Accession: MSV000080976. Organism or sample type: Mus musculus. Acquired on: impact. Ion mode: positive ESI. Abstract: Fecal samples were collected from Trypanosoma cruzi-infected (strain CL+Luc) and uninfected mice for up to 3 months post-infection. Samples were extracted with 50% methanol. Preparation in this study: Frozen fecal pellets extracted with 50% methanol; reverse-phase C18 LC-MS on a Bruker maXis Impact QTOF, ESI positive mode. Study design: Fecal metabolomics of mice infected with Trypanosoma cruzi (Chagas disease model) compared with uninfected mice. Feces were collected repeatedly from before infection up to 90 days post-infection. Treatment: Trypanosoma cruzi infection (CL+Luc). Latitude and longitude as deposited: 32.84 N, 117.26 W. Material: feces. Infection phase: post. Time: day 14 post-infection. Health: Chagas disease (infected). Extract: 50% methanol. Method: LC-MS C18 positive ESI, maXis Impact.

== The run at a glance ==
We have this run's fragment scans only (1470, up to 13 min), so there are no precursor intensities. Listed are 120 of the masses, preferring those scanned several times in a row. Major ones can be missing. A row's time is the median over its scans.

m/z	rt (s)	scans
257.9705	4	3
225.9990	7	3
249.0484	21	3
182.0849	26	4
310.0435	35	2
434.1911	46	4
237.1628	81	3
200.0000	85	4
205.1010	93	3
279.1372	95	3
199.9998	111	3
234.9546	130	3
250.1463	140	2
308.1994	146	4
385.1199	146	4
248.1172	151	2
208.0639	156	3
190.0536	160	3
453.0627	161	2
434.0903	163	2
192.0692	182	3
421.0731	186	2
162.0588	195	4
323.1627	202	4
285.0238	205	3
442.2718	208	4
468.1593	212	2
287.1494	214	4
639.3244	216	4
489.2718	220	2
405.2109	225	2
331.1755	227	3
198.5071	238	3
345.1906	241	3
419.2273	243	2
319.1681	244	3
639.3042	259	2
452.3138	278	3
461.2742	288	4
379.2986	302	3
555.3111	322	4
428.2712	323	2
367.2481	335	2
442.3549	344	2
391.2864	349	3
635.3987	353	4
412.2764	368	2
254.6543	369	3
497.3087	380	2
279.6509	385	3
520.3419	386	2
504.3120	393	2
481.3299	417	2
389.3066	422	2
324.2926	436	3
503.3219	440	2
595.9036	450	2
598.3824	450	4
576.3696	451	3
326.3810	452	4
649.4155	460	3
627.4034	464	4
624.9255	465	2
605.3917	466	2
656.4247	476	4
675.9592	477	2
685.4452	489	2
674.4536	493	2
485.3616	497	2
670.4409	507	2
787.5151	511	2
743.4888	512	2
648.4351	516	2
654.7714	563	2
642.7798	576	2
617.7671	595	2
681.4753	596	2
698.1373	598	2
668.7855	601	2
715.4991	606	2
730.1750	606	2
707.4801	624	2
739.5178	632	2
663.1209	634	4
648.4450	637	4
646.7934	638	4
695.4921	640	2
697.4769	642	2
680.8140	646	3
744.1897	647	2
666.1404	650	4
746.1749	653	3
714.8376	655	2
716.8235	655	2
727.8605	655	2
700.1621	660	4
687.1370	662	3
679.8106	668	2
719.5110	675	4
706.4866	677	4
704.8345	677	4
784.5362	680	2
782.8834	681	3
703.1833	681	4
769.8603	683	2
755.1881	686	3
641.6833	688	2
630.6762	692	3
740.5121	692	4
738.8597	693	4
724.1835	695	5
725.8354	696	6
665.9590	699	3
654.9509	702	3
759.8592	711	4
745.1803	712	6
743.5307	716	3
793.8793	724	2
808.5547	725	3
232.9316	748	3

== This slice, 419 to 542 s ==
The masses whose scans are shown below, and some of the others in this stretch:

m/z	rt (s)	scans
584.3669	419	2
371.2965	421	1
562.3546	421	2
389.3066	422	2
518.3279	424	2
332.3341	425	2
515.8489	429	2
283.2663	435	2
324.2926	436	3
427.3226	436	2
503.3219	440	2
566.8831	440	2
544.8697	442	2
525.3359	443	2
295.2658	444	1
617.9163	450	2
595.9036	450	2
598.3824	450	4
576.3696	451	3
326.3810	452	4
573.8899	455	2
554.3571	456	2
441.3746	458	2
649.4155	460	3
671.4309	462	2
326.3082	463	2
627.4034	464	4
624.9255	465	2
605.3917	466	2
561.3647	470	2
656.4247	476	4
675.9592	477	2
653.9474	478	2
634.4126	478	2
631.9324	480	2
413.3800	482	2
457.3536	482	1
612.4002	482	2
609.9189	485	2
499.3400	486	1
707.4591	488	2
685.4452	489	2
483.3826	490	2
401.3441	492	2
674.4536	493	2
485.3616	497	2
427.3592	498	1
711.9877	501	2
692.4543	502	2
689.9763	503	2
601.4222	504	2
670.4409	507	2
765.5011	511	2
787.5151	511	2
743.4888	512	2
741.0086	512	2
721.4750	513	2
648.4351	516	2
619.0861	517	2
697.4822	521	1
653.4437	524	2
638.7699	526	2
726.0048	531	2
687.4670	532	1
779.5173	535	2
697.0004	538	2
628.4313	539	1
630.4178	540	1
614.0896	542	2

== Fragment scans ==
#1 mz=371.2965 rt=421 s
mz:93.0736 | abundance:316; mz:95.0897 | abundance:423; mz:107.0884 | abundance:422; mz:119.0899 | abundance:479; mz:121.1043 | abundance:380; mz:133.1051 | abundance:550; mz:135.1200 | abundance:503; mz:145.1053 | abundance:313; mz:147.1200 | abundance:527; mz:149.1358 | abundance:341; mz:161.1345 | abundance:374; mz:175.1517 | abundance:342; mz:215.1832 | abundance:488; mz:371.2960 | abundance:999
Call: Tentative composition C25H39O2+. A better scan would help confirm this. Much of the strong signal is not assigned to this ion.

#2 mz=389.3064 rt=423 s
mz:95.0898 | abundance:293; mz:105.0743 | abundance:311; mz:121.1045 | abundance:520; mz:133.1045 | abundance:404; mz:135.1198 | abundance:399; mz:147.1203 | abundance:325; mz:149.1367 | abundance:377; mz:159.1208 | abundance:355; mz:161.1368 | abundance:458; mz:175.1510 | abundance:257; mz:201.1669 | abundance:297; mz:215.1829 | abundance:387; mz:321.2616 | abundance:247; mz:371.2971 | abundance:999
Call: Ion formula C25H41O3+; adduct and structure open. A better scan would help confirm this. Much of the strong signal is not assigned to this ion.

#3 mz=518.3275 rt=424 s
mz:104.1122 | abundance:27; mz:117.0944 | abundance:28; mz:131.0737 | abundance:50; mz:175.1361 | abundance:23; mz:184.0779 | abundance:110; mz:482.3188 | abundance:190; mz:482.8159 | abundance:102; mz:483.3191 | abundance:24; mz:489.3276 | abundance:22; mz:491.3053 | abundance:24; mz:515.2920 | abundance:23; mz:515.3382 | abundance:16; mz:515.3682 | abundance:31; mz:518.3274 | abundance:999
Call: Tentative composition C26H49NO7P+. A better scan would help confirm this.

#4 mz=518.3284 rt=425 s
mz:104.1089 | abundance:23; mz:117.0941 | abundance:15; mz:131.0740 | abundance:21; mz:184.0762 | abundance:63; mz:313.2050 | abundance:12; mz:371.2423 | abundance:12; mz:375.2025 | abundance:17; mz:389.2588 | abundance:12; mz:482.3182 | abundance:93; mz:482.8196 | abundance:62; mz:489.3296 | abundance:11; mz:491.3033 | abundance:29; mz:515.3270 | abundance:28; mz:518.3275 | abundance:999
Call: [M+H]+ of LPC 18:3, C26H48NO7P (rule-based lipid annotation).

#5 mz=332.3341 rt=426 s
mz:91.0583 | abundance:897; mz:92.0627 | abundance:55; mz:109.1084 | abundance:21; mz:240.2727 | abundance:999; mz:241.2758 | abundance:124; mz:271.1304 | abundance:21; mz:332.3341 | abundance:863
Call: Ion formula C23H42N+; adduct and structure open. A better scan would help confirm this. Much of the strong signal is not assigned to this ion.

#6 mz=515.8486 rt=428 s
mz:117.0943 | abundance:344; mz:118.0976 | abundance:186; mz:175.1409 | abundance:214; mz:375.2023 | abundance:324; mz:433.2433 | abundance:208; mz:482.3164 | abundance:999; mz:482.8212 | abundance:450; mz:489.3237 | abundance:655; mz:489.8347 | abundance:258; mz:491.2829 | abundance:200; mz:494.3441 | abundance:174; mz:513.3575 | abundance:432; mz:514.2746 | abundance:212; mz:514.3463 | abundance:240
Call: No annotation.

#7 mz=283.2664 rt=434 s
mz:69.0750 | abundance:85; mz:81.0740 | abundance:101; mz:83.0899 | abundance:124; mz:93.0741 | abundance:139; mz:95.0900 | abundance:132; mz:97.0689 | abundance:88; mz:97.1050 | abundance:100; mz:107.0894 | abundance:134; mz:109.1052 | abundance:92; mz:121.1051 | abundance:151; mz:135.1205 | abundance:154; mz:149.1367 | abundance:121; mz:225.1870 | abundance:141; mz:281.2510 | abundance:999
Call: Tentative composition C18H35O2+. Much of the strong signal is not assigned to this ion.

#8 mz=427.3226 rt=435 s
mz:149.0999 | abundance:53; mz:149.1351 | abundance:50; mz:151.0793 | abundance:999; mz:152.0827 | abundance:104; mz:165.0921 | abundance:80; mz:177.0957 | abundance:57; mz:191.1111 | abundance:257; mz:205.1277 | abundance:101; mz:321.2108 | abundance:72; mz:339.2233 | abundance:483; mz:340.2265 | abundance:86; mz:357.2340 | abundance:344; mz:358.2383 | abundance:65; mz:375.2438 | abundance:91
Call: Likely formula C28H42O3 ([M+H]+, ion C28H43O3+). Much of the strong signal is not assigned to this ion.

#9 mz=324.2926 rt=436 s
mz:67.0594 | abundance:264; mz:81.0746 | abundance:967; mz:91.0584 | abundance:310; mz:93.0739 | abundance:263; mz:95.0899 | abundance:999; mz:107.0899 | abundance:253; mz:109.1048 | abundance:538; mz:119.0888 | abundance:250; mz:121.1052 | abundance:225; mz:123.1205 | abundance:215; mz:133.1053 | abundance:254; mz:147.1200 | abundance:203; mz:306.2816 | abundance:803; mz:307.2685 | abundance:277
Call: Ion formula C20H38NO2+; adduct and structure open. A better scan would help confirm this. Much of the strong signal is not assigned to this ion.

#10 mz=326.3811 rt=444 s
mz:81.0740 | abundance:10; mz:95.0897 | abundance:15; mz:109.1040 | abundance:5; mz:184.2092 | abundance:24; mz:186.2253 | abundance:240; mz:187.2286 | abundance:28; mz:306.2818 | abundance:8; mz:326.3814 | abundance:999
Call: Tentative composition C22H48N+. A better scan would help confirm this.

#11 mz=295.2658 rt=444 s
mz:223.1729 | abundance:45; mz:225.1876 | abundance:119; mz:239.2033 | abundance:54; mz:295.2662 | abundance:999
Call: Tentative composition C19H35O2+. A better scan would help confirm this.

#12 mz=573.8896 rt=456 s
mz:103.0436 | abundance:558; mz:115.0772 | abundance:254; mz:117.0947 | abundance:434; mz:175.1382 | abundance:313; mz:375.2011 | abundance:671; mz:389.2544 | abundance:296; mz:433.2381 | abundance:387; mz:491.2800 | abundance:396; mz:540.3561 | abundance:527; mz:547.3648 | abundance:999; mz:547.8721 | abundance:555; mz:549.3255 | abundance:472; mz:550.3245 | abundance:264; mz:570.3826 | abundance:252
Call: Not annotated.

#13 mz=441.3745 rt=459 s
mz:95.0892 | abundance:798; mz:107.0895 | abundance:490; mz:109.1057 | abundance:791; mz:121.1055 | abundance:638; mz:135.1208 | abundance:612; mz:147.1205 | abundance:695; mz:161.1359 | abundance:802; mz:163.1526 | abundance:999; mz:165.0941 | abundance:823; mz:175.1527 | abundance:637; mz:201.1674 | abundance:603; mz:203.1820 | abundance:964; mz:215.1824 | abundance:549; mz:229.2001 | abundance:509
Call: Ion formula C30H49O2+; adduct and structure open. A better scan would help confirm this. Much of the strong signal is not assigned to this ion.

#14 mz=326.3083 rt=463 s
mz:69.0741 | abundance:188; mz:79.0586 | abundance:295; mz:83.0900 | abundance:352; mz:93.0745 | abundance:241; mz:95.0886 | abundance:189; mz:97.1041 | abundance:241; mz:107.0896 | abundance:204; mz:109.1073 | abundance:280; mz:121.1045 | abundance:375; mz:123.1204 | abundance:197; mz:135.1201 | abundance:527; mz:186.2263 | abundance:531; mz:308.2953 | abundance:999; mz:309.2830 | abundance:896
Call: Fragments: 309.2830 C20H37O2+, 308.2953 C20H38NO+. Likely formula C20H39NO2 ([M+H]+, ion C20H40NO2+).

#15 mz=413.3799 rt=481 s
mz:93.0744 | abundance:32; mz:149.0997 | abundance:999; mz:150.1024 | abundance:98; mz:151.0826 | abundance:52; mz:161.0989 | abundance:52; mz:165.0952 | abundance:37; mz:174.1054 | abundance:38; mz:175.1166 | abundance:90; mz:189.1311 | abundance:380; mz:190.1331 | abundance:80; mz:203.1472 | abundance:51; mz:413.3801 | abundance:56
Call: Tentative composition C29H49O+. A better scan would help confirm this. Much of the strong signal is not assigned to this ion.

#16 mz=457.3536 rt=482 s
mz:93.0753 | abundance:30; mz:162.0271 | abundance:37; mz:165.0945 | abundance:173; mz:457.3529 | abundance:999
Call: Tentative composition C26H49O6+. A better scan would help confirm this.

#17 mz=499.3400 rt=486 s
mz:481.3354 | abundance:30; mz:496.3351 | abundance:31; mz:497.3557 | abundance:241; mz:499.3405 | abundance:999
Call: Tentative composition C29H48NaO5+. A better scan would help confirm this.

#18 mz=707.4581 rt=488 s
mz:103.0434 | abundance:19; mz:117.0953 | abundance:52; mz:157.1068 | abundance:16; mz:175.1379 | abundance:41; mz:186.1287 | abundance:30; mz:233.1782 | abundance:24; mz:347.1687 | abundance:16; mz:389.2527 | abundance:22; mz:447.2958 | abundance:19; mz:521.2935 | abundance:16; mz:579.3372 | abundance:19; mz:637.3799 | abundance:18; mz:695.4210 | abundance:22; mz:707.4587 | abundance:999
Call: Tentative composition C34H68NaO13+. A better scan would help confirm this.

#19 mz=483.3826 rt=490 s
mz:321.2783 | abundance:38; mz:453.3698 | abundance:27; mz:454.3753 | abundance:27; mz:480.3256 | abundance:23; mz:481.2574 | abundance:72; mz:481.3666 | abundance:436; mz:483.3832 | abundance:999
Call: Tentative composition C30H52NaO3+. A better scan would help confirm this.

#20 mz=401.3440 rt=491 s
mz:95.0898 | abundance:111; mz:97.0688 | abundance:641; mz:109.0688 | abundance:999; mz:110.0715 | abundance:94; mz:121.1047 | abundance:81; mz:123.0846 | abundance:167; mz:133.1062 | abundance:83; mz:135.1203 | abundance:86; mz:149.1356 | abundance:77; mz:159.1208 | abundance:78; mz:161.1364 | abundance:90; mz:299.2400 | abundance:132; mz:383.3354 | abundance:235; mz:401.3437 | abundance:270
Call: Peaks explained: 383.3354 C27H43O+, 299.2400 C21H31O+. Likely formula C27H44O2 ([M+H]+, ion C27H45O2+). Much of the strong signal is not assigned to this ion.

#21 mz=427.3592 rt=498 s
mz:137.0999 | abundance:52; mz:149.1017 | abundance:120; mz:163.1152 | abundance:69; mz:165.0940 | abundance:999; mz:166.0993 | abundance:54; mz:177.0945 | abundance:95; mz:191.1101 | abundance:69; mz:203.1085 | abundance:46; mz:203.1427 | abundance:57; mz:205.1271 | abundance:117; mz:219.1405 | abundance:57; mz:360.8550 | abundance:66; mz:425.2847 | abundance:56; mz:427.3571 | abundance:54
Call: Ion formula C29H47O2+; adduct and structure open. A better scan would help confirm this. Much of the strong signal is not assigned to this ion.

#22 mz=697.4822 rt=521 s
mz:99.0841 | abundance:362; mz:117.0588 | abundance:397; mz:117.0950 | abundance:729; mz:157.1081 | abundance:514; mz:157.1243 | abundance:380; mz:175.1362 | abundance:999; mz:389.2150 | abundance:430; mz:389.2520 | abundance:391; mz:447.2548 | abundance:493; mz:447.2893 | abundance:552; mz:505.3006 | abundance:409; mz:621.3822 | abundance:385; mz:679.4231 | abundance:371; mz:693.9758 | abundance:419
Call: No annotation.

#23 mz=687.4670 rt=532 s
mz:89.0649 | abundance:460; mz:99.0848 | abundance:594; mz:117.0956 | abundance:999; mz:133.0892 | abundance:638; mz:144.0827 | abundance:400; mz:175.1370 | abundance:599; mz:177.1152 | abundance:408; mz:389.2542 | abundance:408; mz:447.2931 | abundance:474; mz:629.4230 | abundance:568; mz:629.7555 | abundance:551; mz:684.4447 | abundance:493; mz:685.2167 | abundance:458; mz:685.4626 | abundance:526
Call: Unassigned.

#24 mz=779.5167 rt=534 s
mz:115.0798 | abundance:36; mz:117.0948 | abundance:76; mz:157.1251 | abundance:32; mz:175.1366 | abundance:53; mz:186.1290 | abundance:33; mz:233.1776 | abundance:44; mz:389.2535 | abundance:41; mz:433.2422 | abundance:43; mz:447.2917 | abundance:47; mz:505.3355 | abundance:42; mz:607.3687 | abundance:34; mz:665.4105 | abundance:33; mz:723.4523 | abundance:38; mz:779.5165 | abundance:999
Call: Mass differences fit C4H8 to 723.4523.

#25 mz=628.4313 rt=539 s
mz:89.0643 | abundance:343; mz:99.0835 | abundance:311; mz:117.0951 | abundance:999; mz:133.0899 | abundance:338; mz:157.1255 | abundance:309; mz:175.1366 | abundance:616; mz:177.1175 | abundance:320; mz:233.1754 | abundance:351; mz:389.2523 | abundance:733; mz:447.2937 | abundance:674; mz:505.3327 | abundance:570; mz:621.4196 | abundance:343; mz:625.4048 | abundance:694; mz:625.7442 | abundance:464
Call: Likely siloxane background ion. A better scan would help confirm this.

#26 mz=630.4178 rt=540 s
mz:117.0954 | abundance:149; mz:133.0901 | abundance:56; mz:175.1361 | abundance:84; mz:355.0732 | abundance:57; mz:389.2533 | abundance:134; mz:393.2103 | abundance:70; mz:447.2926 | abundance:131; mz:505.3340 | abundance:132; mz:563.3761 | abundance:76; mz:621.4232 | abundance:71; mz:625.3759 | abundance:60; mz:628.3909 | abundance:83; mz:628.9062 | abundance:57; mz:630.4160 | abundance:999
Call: Likely siloxane background ion. A better scan would help confirm this.

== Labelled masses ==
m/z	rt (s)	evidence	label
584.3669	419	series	probably an ethoxylated polymer, in a series with steps of C2H4O
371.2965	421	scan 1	tentatively C25H39O2+ (the spectrum may be mixed)
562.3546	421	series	probably an ethoxylated polymer, in a series with steps of C2H4O
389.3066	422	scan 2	probably C25H41O3+ (the spectrum may be mixed)
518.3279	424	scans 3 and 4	LPC 18:3, C26H48NO7P [M+H]+, though it lies in a PEG-type series
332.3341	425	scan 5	probably C23H42N+ (the spectrum may be mixed)
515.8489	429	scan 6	unassigned
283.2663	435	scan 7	tentatively C18H35O2+ (the spectrum may be mixed)
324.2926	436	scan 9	probably C20H38NO2+ (the spectrum may be mixed)
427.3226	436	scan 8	probably C28H42O3 [M+H]+ (the spectrum may be mixed)
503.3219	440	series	probably an ethoxylated polymer, in a series with steps of C2H4O
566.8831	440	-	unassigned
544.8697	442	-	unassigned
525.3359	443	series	probably an ethoxylated polymer, in a series with steps of C2H4O
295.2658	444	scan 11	tentatively C19H35O2+
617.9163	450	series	probably an ethoxylated polymer, in a series with steps of C2H4O
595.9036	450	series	probably an ethoxylated polymer, in a series with steps of C2H4O
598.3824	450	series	probably an ethoxylated polymer, in a series with steps of C2H4O
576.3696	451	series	probably an ethoxylated polymer, in a series with steps of C2H4O
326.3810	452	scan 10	tentatively C22H48N+
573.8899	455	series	probably an ethoxylated polymer, in a series with steps of C2H4O
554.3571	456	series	probably an ethoxylated polymer, in a series with steps of C2H4O
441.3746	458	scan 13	probably C30H49O2+ (the spectrum may be mixed)
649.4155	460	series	probably an ethoxylated polymer, in a series with steps of C2H4O
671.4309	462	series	probably an ethoxylated polymer, in a series with steps of C2H4O
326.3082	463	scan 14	probably C20H39NO2 [M+H]+
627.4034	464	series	probably an ethoxylated polymer, in a series with steps of C2H4O
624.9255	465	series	probably an ethoxylated polymer, in a series with steps of C2H4O
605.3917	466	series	probably an ethoxylated polymer, in a series with steps of C2H4O
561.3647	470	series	probably an ethoxylated polymer, in a series with steps of C2H4O
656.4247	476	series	probably an ethoxylated polymer, in a series with steps of C2H4O
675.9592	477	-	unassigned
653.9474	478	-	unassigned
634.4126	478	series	probably an ethoxylated polymer, in a series with steps of C2H4O
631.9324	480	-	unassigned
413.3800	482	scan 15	tentatively C29H49O+ (the spectrum may be mixed)
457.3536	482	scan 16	tentatively C26H49O6+
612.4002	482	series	probably an ethoxylated polymer, in a series with steps of C2H4O
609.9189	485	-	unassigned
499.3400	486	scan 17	tentatively C29H48NaO5+
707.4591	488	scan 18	tentatively C34H68NaO13+, in a PEG-type series, so probably a contaminant
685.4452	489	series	probably an ethoxylated polymer, in a series with steps of C2H4O
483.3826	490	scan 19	tentatively C30H52NaO3+
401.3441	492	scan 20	probably C27H44O2 [M+H]+ (the spectrum may be mixed)
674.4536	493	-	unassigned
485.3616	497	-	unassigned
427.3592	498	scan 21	probably C29H47O2+ (the spectrum may be mixed)
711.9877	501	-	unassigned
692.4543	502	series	probably an ethoxylated polymer, in a series with steps of C2H4O
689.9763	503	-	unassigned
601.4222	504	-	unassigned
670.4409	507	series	probably an ethoxylated polymer, in a series with steps of C2H4O
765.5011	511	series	probably an ethoxylated polymer, in a series with steps of C2H4O
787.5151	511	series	probably an ethoxylated polymer, in a series with steps of C2H4O
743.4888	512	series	probably an ethoxylated polymer, in a series with steps of C2H4O
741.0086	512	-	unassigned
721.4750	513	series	probably an ethoxylated polymer, in a series with steps of C2H4O
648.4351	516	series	probably an ethoxylated polymer, in a series with steps of C2H4O
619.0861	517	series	probably an ethoxylated polymer, in a series with steps of C2H4O
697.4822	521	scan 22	unassigned
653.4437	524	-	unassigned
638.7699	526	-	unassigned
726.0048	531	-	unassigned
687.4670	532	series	probably an ethoxylated polymer, in a series with steps of C2H4O
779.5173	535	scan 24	unassigned
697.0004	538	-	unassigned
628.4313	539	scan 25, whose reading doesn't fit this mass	unassigned
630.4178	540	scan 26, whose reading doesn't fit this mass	unassigned
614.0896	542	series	probably an ethoxylated polymer, in a series with steps of C2H4O